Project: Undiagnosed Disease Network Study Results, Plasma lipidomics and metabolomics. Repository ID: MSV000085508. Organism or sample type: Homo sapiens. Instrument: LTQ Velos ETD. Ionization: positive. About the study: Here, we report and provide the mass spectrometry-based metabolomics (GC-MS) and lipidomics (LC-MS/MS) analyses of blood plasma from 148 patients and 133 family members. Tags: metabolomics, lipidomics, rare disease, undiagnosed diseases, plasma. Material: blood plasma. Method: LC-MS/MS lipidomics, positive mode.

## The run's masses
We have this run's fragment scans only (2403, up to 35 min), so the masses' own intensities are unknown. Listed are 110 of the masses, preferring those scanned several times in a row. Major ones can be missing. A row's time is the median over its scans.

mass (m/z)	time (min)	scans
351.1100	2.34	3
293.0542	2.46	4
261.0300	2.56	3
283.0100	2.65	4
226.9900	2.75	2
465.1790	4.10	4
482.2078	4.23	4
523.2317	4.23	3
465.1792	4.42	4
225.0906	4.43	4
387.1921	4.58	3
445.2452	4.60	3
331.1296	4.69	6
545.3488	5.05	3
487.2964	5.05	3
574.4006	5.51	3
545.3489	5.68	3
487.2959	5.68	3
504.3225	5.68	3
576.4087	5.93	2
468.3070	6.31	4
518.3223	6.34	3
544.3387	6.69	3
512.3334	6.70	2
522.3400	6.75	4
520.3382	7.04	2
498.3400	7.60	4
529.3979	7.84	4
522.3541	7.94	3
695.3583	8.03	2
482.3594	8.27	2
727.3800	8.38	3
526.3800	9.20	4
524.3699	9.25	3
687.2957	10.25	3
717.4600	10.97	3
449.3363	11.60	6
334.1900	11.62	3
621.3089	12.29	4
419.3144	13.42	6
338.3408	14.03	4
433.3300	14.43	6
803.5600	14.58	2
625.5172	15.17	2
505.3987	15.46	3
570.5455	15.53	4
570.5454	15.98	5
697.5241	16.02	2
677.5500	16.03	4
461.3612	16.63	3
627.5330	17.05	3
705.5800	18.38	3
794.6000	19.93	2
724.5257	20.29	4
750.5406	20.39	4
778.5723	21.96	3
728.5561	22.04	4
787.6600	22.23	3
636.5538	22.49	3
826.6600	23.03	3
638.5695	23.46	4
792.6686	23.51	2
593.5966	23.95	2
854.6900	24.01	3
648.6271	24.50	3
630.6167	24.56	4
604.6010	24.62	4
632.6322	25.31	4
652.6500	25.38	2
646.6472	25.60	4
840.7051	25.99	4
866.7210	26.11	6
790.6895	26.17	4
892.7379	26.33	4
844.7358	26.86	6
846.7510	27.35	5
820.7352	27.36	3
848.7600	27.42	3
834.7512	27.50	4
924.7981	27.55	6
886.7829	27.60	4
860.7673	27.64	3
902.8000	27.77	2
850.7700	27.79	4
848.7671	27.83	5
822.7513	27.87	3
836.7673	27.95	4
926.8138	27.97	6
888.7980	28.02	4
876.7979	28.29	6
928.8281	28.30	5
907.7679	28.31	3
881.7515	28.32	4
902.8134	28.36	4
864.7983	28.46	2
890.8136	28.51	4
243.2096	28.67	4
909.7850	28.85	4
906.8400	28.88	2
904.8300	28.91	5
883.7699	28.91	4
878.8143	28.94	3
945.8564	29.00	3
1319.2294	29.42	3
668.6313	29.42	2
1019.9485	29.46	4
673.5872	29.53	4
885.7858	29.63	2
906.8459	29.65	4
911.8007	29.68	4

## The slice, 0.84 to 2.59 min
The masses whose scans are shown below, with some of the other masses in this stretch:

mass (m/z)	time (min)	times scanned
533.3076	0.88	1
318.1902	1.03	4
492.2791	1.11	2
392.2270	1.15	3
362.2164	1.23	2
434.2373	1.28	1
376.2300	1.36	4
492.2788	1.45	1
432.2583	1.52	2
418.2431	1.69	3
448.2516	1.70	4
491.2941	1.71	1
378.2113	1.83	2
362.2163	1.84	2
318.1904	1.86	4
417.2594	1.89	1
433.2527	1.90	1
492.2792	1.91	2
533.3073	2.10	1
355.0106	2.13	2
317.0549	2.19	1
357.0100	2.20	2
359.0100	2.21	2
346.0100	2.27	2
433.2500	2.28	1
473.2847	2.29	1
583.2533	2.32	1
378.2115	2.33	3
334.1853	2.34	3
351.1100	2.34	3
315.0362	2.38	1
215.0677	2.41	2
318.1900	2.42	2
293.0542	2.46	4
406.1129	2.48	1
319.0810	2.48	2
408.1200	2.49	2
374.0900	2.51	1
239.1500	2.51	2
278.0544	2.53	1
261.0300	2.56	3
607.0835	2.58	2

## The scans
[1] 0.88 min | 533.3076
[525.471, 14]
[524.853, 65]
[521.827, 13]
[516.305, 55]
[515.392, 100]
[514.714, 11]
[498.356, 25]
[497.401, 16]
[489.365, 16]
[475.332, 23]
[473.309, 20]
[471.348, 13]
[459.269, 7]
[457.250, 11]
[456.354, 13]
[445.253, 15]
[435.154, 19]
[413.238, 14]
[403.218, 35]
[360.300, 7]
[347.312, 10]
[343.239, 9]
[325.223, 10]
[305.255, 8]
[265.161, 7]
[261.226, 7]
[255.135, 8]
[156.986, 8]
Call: Tentative composition C28H46NaO8+. This scan alone may not settle the call. Much of the strong signal is not assigned to this ion.

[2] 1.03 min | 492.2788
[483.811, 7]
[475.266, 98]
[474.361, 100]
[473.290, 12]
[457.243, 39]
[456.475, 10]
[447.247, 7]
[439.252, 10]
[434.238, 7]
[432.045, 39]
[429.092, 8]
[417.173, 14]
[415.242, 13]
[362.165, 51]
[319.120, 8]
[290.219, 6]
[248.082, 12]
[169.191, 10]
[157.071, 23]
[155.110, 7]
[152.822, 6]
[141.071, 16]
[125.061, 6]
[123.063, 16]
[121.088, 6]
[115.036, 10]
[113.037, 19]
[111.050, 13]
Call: Ion formula C23H42NO10+; adduct and structure open. This scan alone may not settle the call. Much of the strong signal is not assigned to this ion.

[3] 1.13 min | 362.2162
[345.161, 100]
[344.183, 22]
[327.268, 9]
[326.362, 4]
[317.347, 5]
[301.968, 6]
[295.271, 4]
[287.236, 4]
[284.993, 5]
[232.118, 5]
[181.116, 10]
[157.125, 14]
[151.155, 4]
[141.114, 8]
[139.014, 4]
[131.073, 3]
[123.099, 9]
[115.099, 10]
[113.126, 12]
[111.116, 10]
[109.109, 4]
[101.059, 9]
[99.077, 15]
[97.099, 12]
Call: Ion formula C17H32NO7+; adduct and structure open. This scan alone may not settle the call. Much of the strong signal is not assigned to this ion.

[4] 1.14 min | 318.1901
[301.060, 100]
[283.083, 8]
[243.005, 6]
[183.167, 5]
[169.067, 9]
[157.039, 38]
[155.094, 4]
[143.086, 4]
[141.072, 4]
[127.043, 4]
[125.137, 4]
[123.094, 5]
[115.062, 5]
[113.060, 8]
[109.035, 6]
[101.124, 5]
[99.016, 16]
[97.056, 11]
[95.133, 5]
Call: Ion formula C15H28NO6+; adduct and structure open. This scan alone may not settle the call. Much of the strong signal is not assigned to this ion.

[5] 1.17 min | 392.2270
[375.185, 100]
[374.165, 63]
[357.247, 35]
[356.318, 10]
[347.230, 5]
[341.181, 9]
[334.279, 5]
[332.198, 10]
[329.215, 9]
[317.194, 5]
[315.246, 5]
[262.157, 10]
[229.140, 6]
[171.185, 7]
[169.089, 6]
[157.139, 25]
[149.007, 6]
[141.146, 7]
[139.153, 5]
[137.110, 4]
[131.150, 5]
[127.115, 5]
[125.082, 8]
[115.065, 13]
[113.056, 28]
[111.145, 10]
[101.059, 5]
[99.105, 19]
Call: Fragments with one fitting formula: 171.185 C10H23N2+, 125.082 C5H9N4+.

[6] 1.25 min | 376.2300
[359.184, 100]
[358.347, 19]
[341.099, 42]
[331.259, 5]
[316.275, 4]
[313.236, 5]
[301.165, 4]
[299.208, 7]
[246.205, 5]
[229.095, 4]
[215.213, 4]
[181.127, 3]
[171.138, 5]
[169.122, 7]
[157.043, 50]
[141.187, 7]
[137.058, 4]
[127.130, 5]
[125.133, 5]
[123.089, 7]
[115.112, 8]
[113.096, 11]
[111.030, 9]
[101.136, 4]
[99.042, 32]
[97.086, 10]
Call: Fragments with one fitting formula: 171.138 C10H19O2+, 169.122 C10H17O2+, 115.112 C7H15O+, 113.096 C7H13O+.

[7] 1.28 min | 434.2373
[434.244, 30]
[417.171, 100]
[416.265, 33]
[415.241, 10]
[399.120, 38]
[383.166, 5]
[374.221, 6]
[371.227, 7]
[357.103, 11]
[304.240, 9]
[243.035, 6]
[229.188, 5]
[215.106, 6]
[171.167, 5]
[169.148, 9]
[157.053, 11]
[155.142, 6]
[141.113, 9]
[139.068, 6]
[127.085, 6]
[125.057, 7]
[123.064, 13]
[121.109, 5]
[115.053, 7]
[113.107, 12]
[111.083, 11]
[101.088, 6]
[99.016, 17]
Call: Tentative composition C20H36NO9+. This scan alone may not settle the call. Much of the strong signal is not assigned to this ion.

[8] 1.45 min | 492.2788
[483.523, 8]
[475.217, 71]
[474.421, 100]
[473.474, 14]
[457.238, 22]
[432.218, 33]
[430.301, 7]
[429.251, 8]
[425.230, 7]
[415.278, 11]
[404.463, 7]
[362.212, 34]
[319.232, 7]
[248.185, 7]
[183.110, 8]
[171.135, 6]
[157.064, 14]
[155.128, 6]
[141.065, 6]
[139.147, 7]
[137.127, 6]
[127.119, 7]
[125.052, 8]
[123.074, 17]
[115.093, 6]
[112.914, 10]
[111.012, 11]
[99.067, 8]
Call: Tentative composition C24H38N5O6+. This scan alone may not settle the call.

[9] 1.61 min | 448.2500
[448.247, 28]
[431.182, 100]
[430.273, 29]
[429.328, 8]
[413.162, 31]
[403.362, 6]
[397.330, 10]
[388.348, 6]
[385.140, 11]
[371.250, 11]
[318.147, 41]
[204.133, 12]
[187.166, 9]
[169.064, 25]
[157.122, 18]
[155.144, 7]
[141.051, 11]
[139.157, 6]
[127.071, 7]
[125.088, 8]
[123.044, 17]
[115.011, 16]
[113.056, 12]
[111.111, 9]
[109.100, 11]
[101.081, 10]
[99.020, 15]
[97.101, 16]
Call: Fragments with one fitting formula: 123.044 C7H7O2+, 109.100 C8H13+, 97.101 C7H13+.

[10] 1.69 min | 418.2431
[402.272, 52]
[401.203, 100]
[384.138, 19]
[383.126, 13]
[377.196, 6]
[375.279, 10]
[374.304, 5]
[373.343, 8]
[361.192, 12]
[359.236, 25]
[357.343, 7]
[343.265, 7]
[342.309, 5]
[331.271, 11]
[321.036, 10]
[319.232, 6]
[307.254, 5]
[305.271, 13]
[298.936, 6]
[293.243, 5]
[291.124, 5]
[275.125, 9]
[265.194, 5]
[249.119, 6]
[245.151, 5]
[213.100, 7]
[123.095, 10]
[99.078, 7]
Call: Tentative composition C20H36NO8+. This scan alone may not settle the call.

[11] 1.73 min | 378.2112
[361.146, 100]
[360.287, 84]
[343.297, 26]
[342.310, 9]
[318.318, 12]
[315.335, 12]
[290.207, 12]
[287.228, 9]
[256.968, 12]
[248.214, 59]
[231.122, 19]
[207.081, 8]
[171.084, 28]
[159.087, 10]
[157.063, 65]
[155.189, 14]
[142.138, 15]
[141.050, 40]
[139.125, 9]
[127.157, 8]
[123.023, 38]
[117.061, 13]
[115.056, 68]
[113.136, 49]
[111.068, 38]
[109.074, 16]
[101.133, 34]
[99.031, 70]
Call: Fragments with one fitting formula: 101.133 C7H17+.

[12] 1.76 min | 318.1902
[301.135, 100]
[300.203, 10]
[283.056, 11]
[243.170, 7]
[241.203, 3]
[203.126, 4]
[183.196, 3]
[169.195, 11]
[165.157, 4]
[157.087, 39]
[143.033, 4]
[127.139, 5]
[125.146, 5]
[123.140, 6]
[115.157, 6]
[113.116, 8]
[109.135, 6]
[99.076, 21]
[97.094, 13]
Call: Ion formula C15H28NO6+; adduct and structure open. This scan alone may not settle the call. Much of the strong signal is not assigned to this ion.

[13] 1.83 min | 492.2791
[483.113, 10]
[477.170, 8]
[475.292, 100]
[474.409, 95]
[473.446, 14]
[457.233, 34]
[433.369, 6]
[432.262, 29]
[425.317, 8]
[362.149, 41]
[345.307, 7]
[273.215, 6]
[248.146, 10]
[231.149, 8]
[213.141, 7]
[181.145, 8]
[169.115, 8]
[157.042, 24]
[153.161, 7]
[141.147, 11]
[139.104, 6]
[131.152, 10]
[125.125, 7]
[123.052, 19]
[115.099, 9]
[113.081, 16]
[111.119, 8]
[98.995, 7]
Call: Ion formula C23H42NO10+; adduct and structure open. This scan alone may not settle the call.

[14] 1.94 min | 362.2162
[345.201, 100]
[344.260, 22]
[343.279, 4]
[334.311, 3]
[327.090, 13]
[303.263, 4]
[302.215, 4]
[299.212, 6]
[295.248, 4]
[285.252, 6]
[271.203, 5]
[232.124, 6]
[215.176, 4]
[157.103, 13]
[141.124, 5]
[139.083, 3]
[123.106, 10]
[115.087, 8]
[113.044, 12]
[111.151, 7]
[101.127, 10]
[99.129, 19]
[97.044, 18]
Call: Ion formula C17H32NO7+; adduct and structure open. This scan alone may not settle the call. Much of the strong signal is not assigned to this ion.

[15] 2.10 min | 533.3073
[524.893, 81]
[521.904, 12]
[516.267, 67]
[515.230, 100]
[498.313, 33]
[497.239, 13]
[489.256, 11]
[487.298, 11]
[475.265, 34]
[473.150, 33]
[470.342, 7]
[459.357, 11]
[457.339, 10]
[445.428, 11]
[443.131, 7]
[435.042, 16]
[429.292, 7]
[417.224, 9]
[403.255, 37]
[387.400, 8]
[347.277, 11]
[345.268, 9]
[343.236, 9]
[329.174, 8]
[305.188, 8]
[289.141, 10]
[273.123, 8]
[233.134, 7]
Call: Tentative composition C30H45O8+. This scan alone may not settle the call.

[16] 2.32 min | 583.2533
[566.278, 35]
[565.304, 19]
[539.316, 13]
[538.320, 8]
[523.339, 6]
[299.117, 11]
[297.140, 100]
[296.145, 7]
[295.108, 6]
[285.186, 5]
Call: Ion formula C33H35N4O6+; adduct and structure open. This scan alone may not settle the call.

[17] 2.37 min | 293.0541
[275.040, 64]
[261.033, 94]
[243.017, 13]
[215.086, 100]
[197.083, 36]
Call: Likely inorganic or metal-containing ion. This scan alone may not settle the call.

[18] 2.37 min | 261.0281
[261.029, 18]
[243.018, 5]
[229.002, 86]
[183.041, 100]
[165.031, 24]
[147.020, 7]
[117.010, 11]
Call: Likely metal adduct ion.

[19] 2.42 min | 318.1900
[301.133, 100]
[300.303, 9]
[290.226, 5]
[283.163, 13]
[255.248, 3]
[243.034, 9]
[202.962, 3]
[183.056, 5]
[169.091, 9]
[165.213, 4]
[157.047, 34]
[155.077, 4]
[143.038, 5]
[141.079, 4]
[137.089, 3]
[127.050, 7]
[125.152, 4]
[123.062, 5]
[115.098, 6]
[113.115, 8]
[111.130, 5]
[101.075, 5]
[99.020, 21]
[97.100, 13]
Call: Ion formula C15H28NO6+; adduct and structure open. This scan alone may not settle the call. Much of the strong signal is not assigned to this ion.

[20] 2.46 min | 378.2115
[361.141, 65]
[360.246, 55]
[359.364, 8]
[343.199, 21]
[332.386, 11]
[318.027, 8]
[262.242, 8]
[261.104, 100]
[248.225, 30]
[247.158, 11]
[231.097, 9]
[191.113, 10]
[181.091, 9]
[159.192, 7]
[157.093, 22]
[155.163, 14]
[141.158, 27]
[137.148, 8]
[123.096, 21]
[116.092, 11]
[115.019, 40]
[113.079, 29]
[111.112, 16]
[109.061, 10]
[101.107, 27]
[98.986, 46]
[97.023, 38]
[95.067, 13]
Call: Fragments with one fitting formula: 101.107 C5H13N2+.

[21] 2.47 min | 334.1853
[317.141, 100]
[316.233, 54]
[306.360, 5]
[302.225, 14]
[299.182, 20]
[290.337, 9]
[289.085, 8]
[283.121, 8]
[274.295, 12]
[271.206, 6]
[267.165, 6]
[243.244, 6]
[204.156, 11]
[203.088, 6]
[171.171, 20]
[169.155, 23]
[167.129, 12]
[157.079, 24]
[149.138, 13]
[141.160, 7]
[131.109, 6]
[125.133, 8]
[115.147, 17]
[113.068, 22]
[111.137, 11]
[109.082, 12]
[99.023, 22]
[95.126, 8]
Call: Fragments with one fitting formula: 167.129 C8H15N4+, 125.133 C9H17+.

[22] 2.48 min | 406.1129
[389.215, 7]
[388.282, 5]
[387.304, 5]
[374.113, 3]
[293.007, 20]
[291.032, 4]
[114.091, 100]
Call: Ranked ion formulas (unconfirmed): C19H20NO9+ 0.55.

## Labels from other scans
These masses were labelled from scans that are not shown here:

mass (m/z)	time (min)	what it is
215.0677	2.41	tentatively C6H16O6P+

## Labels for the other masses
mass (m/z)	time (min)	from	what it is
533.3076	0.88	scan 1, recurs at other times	tentatively C28H46NaO8+ (the spectrum may be mixed) (perhaps background, or a peak's tail)
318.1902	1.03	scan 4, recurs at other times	probably C15H28NO6+ (the spectrum may be mixed) (perhaps background, or a peak's tail)
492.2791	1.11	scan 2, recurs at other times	probably C23H42NO10+ (the spectrum may be mixed) (perhaps background, or a peak's tail)
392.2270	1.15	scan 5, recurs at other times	unlabelled (perhaps background, or a peak's tail)
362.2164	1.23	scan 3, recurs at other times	probably C17H32NO7+ (the spectrum may be mixed) (perhaps background, or a peak's tail)
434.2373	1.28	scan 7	tentatively C20H36NO9+ (the spectrum may be mixed)
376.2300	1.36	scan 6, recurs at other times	unlabelled (perhaps background, or a peak's tail)
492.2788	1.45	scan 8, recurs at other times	tentatively C24H38N5O6+ (perhaps background, or a peak's tail)
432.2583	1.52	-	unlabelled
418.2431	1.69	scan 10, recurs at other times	tentatively C20H36NO8+ (perhaps background, or a peak's tail)
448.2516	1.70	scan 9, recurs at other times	unlabelled (perhaps background, or a peak's tail)
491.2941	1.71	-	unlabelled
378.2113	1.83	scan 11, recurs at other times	unlabelled (perhaps background, or a peak's tail)
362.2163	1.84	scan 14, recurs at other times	probably C17H32NO7+ (the spectrum may be mixed) (perhaps background, or a peak's tail)
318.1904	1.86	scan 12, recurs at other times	probably C15H28NO6+ (the spectrum may be mixed) (perhaps background, or a peak's tail)
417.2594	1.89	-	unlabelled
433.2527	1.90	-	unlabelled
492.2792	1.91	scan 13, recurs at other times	probably C23H42NO10+ (perhaps background, or a peak's tail)
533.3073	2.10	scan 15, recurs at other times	tentatively C30H45O8+ (perhaps background, or a peak's tail)
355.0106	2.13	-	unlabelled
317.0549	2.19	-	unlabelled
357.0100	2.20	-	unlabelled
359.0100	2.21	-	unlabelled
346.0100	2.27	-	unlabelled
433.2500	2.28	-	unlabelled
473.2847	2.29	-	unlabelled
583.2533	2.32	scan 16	probably C33H35N4O6+
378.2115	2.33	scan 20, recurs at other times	unlabelled (perhaps background, or a peak's tail)
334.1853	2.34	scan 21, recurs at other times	unlabelled (perhaps background, or a peak's tail)
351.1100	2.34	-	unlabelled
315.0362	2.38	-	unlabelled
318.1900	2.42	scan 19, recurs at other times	probably C15H28NO6+ (the spectrum may be mixed) (perhaps background, or a peak's tail)
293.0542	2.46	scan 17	probably an inorganic or metal-containing ion
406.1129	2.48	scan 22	unlabelled
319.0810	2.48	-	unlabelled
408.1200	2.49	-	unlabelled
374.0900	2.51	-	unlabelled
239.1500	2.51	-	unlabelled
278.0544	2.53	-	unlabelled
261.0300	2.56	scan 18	probably a metal adduct ion
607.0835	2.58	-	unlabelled